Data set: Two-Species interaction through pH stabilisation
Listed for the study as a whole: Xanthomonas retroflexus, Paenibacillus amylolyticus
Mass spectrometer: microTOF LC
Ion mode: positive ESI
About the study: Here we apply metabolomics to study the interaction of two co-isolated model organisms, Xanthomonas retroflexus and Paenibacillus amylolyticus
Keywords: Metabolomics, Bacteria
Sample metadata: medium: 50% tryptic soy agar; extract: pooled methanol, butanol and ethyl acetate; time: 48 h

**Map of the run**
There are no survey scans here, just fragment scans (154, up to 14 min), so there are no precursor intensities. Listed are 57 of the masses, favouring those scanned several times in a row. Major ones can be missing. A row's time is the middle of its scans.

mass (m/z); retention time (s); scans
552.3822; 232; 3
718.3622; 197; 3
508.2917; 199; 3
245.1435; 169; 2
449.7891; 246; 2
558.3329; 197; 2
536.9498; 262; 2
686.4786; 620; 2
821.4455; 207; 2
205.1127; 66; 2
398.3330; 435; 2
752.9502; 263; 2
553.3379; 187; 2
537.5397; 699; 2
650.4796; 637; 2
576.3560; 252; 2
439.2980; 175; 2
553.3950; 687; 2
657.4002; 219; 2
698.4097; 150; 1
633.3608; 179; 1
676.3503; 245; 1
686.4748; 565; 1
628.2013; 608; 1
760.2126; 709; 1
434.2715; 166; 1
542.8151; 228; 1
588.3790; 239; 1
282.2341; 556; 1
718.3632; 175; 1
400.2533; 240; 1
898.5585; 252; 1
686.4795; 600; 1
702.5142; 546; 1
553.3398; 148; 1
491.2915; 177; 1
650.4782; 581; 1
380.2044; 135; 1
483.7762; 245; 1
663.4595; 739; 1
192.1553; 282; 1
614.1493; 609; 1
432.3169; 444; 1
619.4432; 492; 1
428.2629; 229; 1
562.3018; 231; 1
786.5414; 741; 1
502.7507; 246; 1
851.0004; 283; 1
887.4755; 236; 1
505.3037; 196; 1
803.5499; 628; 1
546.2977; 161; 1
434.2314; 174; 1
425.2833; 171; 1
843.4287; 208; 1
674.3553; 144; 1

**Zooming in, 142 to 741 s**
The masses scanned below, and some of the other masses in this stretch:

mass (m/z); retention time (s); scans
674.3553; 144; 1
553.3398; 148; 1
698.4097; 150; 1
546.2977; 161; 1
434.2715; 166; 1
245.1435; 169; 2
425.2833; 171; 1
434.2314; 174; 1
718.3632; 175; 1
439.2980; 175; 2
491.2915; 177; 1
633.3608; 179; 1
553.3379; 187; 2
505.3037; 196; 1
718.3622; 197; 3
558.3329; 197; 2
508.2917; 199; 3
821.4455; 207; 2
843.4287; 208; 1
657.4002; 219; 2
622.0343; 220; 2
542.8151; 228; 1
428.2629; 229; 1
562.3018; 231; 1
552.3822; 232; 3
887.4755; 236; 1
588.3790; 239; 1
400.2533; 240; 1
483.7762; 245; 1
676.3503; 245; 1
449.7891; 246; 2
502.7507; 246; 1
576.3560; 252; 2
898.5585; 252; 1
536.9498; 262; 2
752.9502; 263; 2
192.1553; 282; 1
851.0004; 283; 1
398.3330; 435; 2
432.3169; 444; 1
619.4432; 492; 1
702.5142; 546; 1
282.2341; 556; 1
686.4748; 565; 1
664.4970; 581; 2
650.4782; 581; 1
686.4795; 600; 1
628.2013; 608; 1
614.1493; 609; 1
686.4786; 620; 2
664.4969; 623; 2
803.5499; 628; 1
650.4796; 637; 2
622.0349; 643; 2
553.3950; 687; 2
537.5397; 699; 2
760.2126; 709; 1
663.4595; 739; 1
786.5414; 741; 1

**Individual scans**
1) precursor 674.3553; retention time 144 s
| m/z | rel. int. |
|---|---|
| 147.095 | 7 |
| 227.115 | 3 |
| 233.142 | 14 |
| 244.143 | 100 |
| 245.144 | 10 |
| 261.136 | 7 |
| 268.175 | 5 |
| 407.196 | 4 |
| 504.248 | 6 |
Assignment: Best ion formula, uncertain: C32H48N7O9+. This scan alone may not settle the call. (p = 0.69).
Annotated peaks:
- 244.143 = C9H18N5O3+
Structure candidates for C32H47N7O9 [M+H]+, most likely first:
- CC(N)C(=O)NC(C(=O)N1CCCC1C(=O)NC(Cc1ccc(O)cc1)C(=O)N1CCCC1C(=O)NC(CCC(N)=O)C(=O)O)C(C)C, p=0.32
- not listed, p=0.68

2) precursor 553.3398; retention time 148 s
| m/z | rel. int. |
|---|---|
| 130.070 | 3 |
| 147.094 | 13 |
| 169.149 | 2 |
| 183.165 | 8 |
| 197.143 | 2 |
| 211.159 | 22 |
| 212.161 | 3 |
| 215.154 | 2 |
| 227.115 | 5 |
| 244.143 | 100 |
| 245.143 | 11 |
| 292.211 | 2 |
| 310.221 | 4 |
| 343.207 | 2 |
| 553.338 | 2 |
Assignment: Likely formula C26H44N6O7 ([M+H]+, ion C26H45N6O7+). This scan alone may not settle the call. (p = 0.79).
Annotated peaks:
- 553.338 = precursor
- 244.143 = C9H18N5O3+
Structure candidates for C26H44N6O7 [M+H]+, most likely first:
- CC(C)CC(N)C(=O)N1CCCC1C(=O)NC(C(=O)N1CCCC1C(=O)NC(CCC(N)=O)C(=O)O)C(C)C, p=0.37
- CCC(C)C(N)C(=O)N1CCCC1C(=O)NC(C(=O)N1CCCC1C(=O)NC(CCC(N)=O)C(=O)O)C(C)C (in silico), p=0.03
- not listed, p=0.60

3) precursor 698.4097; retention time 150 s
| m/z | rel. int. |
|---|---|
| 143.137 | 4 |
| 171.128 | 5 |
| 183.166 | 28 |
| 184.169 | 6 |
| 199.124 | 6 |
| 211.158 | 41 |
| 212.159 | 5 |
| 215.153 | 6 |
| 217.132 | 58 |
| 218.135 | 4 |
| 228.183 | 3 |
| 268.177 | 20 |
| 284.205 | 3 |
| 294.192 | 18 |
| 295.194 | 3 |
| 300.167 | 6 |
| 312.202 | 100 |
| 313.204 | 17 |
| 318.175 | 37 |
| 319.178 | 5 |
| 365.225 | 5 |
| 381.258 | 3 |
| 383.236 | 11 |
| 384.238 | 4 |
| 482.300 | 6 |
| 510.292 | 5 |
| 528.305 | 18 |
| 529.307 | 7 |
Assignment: Likely formula C32H55N7O10 ([M+H]+, ion C32H56N7O10+). (p = 0.90). Likely class: Polypeptides. This scan alone may not settle the call.
Annotated peaks:
- 215.153 = C9H19N4O2+
- 199.124 = C13H15N2+

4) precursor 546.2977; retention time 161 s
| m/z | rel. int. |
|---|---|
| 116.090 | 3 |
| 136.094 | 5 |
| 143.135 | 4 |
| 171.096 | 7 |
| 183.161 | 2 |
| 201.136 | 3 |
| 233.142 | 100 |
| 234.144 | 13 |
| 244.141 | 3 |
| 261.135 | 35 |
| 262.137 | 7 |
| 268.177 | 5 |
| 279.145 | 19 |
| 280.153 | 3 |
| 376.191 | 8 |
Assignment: [M+H]+ of C27H39N5O7; a weak lead is CC(N)C(=O)NC(C(=O)N1CCCC1C(=O)NC(Cc1ccc(O)cc1)C(=O)N1CCCC1C(=O)O)C(C)C or something close to it. (p = 0.51). Likely class: Polypeptides. This scan alone may not settle the call.
Structure candidates for C27H39N5O7 [M+H]+, most likely first:
- CC(N)C(=O)NC(C(=O)N1CCCC1C(=O)NC(Cc1ccc(O)cc1)C(=O)N1CCCC1C(=O)O)C(C)C, p=0.26
- not listed, p=0.74

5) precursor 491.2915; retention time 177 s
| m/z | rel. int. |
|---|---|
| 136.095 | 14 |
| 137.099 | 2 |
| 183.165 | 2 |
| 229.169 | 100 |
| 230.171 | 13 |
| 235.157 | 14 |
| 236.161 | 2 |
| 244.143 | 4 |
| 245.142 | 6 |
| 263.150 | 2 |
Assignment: Best ion formula, uncertain: C25H39N4O6+. This scan alone may not settle the call. (p = 0.86)

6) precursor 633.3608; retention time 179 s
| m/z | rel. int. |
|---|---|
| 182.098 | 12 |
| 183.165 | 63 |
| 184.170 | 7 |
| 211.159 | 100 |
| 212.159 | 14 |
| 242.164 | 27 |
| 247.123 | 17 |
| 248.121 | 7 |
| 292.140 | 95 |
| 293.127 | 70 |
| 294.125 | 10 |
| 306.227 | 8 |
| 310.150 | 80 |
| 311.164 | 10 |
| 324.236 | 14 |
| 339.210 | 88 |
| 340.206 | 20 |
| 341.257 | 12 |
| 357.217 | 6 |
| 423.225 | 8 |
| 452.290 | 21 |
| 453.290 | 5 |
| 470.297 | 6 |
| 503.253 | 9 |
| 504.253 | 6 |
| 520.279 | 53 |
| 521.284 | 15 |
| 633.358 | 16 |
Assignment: Likely formula C31H48N6O8 ([M+H]+, ion C31H49N6O8+). (p = 0.86). Likely class: Polypeptides. This scan alone may not settle the call.
Annotated peaks:
- 633.358 = precursor
- 324.236 = C22H30NO+
- 294.125 = C17H16N3O2+
- 248.121 = C16H14N3+
- 182.098 = C13H12N+

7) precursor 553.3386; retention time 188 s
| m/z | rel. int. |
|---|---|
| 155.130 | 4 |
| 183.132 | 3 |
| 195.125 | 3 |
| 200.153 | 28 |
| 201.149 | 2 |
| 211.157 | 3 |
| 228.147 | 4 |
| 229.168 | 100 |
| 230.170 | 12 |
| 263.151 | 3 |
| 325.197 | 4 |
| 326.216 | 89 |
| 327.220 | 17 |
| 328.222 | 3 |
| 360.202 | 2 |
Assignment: Likely formula C26H44N6O7 ([M+H]+, ion C26H45N6O7+). (p = 0.74). Likely class: Polypeptides. This scan alone may not settle the call.
Annotated peaks:
- 229.168 = C10H21N4O2+
- 228.147 = C9H18N5O2+
Structure candidates for C26H44N6O7 [M+H]+, most likely first:
- CCC(C)C(NC(=O)C(N)CC(N)=O)C(=O)N1CCCC1C(=O)N1CCCC1C(=O)NC(CC(C)C)C(=O)O, p=0.06
- CC(C)CC(NC(=O)C1CCCN1C(=O)C1CCCN1C(=O)C(NC(=O)C(N)CCC(N)=O)C(C)C)C(=O)O (in silico), p=0.05
- CCC(C)C(NC(=O)C1CCCN1C(=O)C1CCCN1C(=O)C(NC(=O)C(N)CC(N)=O)C(C)CC)C(=O)O (in silico), p=0.03
- not listed, p=0.86

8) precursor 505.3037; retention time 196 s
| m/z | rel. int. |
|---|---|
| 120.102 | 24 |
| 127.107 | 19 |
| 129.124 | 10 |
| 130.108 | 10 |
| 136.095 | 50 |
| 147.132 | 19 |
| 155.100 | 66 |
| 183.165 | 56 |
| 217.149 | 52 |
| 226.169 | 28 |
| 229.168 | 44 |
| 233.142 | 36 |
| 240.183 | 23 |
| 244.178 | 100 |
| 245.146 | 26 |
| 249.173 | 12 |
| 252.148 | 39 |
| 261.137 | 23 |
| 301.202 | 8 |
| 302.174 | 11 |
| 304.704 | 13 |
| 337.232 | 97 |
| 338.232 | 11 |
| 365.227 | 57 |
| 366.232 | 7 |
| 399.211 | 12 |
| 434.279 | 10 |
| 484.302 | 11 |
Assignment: Likely formula C26H40N4O6 ([M+H]+, ion C26H41N4O6+). This scan alone may not settle the call. (p = 0.73).
Annotated peaks:
- 365.227 = C23H29N2O2+
- 229.168 = C10H21N4O2+
- 120.102 = C5H14NO2+

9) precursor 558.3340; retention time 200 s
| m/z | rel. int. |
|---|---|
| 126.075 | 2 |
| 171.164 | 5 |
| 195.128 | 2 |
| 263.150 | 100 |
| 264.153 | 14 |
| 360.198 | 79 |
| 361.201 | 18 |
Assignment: [M+H]+ of C29H43N5O6; a weak lead is CC(C)C(N)C(=O)NC(C(=O)N1CCCC1C(=O)N1CCCC1C(=O)NC(Cc1ccccc1)C(=O)O)C(C)C or something close to it. (p = 0.66). Likely class: Polypeptides. This scan alone may not settle the call.
Annotated peaks:
- 360.198 = C19H26N3O4+ loss of C10H18N2O2

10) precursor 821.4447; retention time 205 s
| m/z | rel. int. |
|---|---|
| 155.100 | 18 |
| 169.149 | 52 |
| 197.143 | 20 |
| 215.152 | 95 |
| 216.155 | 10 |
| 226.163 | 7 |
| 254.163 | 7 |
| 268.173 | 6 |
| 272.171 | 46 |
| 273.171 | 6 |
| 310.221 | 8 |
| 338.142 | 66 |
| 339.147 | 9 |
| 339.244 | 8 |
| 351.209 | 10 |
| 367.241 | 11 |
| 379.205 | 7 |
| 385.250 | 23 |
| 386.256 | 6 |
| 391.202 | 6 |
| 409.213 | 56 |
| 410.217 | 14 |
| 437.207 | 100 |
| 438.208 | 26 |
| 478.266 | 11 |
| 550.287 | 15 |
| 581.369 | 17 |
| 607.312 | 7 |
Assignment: Likely formula C38H60N8O12 ([M+H]+, ion C38H61N8O12+). This scan alone may not settle the call. (p = 0.85).
Annotated peaks:
- 215.152 = C9H19N4O2+
Structure candidates for C38H60N8O12 [M+H]+, most likely first:
- CC(C)CC(NC(=O)C(NC(=O)C1CCCN1C(=O)C(CCC(=O)O)NC(=O)C1CCC(=O)N1)C(C)C)C(=O)NCC(=O)N1CCCC1C(=O)NC(C(=O)O)C(C)C (in silico), p=0.16
- not listed, p=0.84

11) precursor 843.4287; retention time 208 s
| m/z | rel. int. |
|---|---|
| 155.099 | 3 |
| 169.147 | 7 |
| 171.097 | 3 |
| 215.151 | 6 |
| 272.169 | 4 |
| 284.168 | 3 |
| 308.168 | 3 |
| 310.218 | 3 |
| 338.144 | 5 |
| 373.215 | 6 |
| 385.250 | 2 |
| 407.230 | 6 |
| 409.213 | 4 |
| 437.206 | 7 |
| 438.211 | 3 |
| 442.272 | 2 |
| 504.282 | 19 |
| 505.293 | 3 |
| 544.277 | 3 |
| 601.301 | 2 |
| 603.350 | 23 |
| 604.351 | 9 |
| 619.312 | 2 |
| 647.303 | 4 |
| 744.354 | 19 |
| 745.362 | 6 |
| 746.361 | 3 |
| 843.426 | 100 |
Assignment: Appears at about the same time as scan 10, and the two masses fit one molecule, C38H60N8O12, as [M+H]+ there and [M+Na]+ here. The ion is then C38H60N8NaO12+.

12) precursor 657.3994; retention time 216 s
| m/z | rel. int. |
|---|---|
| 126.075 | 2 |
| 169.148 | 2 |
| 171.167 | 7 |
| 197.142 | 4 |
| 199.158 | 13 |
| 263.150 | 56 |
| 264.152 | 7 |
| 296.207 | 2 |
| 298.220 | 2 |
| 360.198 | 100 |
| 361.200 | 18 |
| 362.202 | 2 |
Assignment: Likely CC(C)C(N)C(=O)NC(C(=O)NC(C(=O)N1CCCC1C(=O)N1CCCC1C(=O)NC(Cc1ccccc1)C(=O)O)C(C)C)C(C)C or a close isomer (C34H52N6O7, [M+H]+). (p = 0.76)

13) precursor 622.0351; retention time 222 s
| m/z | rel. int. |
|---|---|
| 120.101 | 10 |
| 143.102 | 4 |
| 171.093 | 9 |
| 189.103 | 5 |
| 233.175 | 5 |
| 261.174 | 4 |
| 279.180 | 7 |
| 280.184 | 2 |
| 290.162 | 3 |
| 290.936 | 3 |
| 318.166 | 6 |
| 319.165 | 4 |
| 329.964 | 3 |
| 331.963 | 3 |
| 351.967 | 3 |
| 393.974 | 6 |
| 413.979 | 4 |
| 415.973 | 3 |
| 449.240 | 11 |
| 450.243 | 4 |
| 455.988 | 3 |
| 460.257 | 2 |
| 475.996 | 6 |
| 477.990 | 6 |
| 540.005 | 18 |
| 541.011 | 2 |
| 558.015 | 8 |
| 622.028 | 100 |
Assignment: Reads as inorganic or metal-containing ion. This scan alone may not settle the call. (p = 0.73)

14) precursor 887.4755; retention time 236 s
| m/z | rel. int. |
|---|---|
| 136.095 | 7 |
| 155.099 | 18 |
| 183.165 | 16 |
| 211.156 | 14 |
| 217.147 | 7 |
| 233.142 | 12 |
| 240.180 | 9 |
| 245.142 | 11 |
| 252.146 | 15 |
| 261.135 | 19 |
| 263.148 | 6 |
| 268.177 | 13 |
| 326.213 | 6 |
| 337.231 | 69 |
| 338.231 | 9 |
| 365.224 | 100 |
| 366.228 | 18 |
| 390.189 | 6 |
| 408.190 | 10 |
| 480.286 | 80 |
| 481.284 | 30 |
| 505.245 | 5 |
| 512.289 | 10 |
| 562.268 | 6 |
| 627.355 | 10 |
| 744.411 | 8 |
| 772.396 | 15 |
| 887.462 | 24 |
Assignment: Best ion formula, uncertain: C46H63N8O10+. This scan alone may not settle the call. (p = 0.71).
Annotated peaks:
- 887.462 = precursor
- 772.396 = C42H54N5O9+ loss of C4H9N3O
- 211.156 = C10H19N4O+
Structure candidates for C46H62N8O10 [M+H]+, most likely first:
- CCC(C)C(NC(=O)C1CCCN1C(=O)CNC(=O)C1CCCN1C(=O)C(Cc1ccccc1)NC(=O)C1CCCN1C(=O)C(N)Cc1ccc(O)cc1)C(=O)N1CCCC1C(=O)O, p=0.26
- not listed, p=0.74

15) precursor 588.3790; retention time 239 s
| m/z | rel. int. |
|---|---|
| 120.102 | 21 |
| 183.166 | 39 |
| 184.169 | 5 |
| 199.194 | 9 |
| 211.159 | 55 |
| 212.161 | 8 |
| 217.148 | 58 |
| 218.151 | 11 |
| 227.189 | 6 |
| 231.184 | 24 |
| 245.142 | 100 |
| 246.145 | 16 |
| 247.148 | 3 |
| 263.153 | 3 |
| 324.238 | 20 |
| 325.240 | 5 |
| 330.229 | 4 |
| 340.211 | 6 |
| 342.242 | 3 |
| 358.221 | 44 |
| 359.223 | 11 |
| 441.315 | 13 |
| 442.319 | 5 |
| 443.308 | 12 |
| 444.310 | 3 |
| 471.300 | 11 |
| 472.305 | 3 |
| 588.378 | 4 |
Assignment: Likely formula C31H49N5O6 ([M+H]+, ion C31H50N5O6+). (p = 0.88). Likely class: Polypeptides. This scan alone may not settle the call.
Annotated peaks:
- 588.378 = precursor
- 471.300 = C26H39N4O4+ loss of C5H11NO2
- 358.221 = C18H32NO6+
- 231.184 = C10H23N4O2+
- 227.189 = C11H23N4O+
- 199.194 = C10H23N4+
- 120.102 = C5H14NO2+
Structure candidates for C31H49N5O6 [M+H]+, most likely first:
- CCC(C)C(NC(=O)C(NC(=O)C1CCCN1C(=O)C(N)Cc1ccccc1)C(C)CC)C(=O)NC(C(=O)O)C(C)C, p=0.12
- CCC(C)C(NC(=O)C1CCCN1C(=O)C(N)Cc1ccccc1)C(=O)NC(CC(C)C)C(=O)NC(C(=O)O)C(C)C, p=0.03
- not listed, p=0.85

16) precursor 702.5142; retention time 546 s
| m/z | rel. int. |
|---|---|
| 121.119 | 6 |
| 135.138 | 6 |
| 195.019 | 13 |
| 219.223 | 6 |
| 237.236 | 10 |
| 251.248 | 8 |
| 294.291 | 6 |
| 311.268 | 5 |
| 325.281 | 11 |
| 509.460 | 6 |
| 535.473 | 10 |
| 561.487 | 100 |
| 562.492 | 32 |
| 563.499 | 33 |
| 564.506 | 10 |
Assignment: Best ion formula, uncertain: C38H73NO8P+.
Annotated peaks:
- 561.487 = C36H65O4+ loss of C2H8NO4P
- 509.460 = C32H61O4+ loss of C6H12NO4P

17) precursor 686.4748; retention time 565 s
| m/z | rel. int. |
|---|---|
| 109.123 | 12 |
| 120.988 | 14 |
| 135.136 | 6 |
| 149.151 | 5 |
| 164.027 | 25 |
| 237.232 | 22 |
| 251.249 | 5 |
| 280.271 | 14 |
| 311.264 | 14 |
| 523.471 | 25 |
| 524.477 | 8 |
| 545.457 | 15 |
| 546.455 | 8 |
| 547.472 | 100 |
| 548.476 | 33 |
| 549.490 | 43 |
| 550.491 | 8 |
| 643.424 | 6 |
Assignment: Likely the lipid PE 30:0 (C35H70NO8P, [M+Na]+). This ion alone may not settle the call. (p = 0.86).
Annotated peaks:
- 549.490 = C33H66NaO4+ loss of C2H4NO4P
- 547.472 = C33H64NaO4+ loss of C2H6NO4P
- 545.457 = C33H62NaO4+ loss of C2H8NO4P

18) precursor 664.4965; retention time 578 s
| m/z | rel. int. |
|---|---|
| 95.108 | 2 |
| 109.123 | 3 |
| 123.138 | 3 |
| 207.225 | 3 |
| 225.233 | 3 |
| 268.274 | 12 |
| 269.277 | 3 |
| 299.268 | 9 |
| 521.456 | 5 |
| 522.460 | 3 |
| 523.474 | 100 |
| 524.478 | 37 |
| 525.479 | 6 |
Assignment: Best ion formula, uncertain: C35H71NO8P+. This scan alone may not settle the call. (p = 0.78).
Annotated peaks:
- 523.474 = C33H63O4+ loss of C2H8NO4P

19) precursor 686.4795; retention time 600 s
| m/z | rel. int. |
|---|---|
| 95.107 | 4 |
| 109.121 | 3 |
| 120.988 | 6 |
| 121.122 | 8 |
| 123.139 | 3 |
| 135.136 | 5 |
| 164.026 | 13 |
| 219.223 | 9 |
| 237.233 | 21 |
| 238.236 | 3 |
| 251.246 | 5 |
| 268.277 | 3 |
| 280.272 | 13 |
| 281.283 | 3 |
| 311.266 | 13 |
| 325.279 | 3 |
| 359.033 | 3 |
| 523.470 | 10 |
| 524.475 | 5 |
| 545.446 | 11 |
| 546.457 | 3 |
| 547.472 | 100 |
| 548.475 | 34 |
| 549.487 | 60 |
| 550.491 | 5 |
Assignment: Likely the lipid PE 30:0 (C35H70NO8P, [M+Na]+). This ion alone may not settle the call. (p = 0.73).
Annotated peaks:
- 549.487 = C33H66NaO4+ loss of C2H4NO4P
- 547.472 = C33H64NaO4+ loss of C2H6NO4P

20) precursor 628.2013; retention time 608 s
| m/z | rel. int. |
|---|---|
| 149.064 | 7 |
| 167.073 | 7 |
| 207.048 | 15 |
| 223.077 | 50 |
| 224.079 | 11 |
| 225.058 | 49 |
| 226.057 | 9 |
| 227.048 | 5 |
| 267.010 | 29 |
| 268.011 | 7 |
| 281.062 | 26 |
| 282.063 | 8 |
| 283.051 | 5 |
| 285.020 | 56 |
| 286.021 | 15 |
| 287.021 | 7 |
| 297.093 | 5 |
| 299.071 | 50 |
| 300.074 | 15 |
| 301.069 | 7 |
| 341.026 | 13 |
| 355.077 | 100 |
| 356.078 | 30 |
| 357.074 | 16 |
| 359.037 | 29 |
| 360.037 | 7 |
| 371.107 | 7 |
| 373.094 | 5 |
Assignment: Reads as siloxane background ion. This scan alone may not settle the call. (p = 0.91)

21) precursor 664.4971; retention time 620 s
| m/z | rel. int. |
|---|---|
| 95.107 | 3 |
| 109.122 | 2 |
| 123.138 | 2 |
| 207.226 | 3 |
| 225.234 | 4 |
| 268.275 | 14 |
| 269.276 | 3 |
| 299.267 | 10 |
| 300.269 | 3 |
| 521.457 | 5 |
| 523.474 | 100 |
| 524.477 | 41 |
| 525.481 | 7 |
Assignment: Best ion formula, uncertain: C35H71NO8P+. This scan alone may not settle the call. (p = 0.78).
Annotated peaks:
- 523.474 = C33H63O4+ loss of C2H8NO4P

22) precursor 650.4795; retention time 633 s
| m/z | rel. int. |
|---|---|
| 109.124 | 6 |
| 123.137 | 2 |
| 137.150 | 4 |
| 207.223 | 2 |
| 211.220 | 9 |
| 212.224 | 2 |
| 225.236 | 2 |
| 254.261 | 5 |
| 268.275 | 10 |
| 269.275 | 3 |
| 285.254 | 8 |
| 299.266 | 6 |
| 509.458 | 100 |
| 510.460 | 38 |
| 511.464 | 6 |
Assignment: The ion is C34H69NO8P+. (p = 0.92). Likely class: Glycerophospholipids. This scan alone may not settle the call.
Annotated peaks:
- 509.458 = C32H61O4+ loss of C2H8NO4P

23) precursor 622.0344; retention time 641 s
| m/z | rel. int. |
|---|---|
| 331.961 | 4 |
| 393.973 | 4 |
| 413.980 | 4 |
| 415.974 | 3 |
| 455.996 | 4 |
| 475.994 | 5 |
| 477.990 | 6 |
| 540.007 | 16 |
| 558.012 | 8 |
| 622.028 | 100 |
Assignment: Reads as inorganic or metal-containing ion. This scan alone may not settle the call. (p = 0.72)

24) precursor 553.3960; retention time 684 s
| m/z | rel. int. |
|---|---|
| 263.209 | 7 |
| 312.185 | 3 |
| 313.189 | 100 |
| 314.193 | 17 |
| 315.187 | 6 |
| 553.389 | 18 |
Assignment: Best ion formula, uncertain: C30H58NaO5S+. This scan alone may not settle the call. Some main peaks are unassigned, so the spectrum may be mixed.

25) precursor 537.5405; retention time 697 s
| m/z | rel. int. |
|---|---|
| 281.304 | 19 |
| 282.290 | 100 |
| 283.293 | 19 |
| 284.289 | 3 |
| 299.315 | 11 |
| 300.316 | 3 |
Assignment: Best ion formula, uncertain: C34H69N2O2+. This scan alone may not settle the call.

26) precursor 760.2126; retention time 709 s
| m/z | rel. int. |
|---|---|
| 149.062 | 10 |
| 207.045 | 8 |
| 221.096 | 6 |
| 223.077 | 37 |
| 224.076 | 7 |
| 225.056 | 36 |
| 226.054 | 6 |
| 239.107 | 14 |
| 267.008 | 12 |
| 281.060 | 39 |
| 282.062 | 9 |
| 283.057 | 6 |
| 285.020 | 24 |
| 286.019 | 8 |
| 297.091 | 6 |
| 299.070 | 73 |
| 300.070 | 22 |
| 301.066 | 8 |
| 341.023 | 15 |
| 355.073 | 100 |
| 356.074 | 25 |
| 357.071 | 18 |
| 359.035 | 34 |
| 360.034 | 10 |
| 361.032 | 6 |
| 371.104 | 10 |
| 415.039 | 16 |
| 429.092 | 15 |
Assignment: Reads as siloxane background ion. This scan alone may not settle the call. (p = 0.85)

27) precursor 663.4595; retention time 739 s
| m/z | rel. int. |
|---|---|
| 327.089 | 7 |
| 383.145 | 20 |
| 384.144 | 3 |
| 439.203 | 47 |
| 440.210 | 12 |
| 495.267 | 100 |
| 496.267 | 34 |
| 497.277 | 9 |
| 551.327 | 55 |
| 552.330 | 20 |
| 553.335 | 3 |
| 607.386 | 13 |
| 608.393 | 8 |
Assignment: Likely Tris(2,4-di-tert-butylphenyl)phosphate, CC(C)(C)c1ccc(OP(=O)(Oc2ccc(C(C)(C)C)cc2C(C)(C)C)Oc2ccc(C(C)(C)C)cc2C(C)(C)C)c(C(C)(C)C)c1 (C42H63O4P, [M+H]+). (p = 0.84). Likely class: Organic phosphoric acids and derivatives.
Annotated peaks:
- 551.327 = C34H48O4P+ loss of C8H16
- 495.267 = C30H40O4P+ loss of C12H24
- 439.203 = C26H32O4P+
- 383.145 = C22H24O4P+
Structure candidates for C42H63O4P [M+H]+, most likely first:
- Tris(2,4-di-tert-butylphenyl)phosphate, CC(C)(C)c1ccc(OP(=O)(Oc2ccc(C(C)(C)C)cc2C(C)(C)C)Oc2ccc(C(C)(C)C)cc2C(C)(C)C)c(C(C)(C)C)c1, p=0.84
- not listed, p=0.16

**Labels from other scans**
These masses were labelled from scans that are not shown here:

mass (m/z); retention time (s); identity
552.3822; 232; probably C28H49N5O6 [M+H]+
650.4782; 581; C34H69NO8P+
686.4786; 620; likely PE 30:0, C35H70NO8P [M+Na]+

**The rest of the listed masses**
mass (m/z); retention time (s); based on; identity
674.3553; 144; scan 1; tentatively C32H48N7O9+
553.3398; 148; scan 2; probably C26H44N6O7 [M+H]+
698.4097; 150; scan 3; probably C32H55N7O10 [M+H]+
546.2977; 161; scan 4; tentatively CC(N)C(=O)NC(C(=O)N1CCCC1C(=O)NC(Cc1ccc(O)cc1)C(=O)N1CCCC1C(=O)O)C(C)C or an isomer, C27H39N5O7 [M+H]+
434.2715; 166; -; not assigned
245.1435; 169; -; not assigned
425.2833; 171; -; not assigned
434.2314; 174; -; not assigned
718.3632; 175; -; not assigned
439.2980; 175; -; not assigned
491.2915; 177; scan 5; tentatively C25H39N4O6+
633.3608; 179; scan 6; probably C31H48N6O8 [M+H]+
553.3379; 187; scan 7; probably C26H44N6O7 [M+H]+
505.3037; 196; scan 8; probably C26H40N4O6 [M+H]+
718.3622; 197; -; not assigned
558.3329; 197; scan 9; tentatively CC(C)C(N)C(=O)NC(C(=O)N1CCCC1C(=O)N1CCCC1C(=O)NC(Cc1ccccc1)C(=O)O)C(C)C or an isomer, C29H43N5O6 [M+H]+
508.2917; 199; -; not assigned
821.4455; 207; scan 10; probably C38H60N8O12 [M+H]+
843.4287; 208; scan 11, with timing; probably [M+Na]+ of the molecule that gives 821.4455 (C38H60N8O12)
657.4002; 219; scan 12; likely CC(C)C(N)C(=O)NC(C(=O)NC(C(=O)N1CCCC1C(=O)N1CCCC1C(=O)NC(Cc1ccccc1)C(=O)O)C(C)C)C(C)C or an isomer, C34H52N6O7 [M+H]+
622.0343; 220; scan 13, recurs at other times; probably an inorganic or metal-containing ion (perhaps background, or a peak's tail)
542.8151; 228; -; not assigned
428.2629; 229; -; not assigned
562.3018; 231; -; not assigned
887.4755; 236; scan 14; tentatively C46H63N8O10+
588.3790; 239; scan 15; probably C31H49N5O6 [M+H]+
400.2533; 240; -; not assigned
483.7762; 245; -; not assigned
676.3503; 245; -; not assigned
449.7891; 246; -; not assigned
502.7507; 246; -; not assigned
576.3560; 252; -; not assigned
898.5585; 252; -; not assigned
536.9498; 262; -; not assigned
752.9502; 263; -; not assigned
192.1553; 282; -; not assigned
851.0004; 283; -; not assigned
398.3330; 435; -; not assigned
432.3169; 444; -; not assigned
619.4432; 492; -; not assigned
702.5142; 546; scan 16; tentatively C38H73NO8P+
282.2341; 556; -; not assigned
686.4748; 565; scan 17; likely PE 30:0, C35H70NO8P [M+Na]+
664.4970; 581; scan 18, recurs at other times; tentatively C35H71NO8P+ (perhaps background, or a peak's tail)
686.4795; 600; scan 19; likely PE 30:0, C35H70NO8P [M+Na]+
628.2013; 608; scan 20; probably a siloxane background ion
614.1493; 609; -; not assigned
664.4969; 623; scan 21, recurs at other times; tentatively C35H71NO8P+ (perhaps background, or a peak's tail)
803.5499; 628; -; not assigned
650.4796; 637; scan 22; probably C34H69NO8P+
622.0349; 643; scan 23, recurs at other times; probably an inorganic or metal-containing ion (perhaps background, or a peak's tail)
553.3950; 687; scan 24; tentatively C30H58NaO5S+ (the spectrum may be mixed)
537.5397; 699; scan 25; tentatively C34H69N2O2+
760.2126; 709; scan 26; probably a siloxane background ion
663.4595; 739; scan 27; likely Tris(2,4-di-tert-butylphenyl)phosphate, C42H63O4P [M+H]+, usually a lab contaminant
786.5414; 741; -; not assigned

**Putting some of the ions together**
- At 207 s, 2 masses probably come from one molecule, C38H60N8O12: 821.4455 [M+H]+ and 843.4287 [M+Na]+.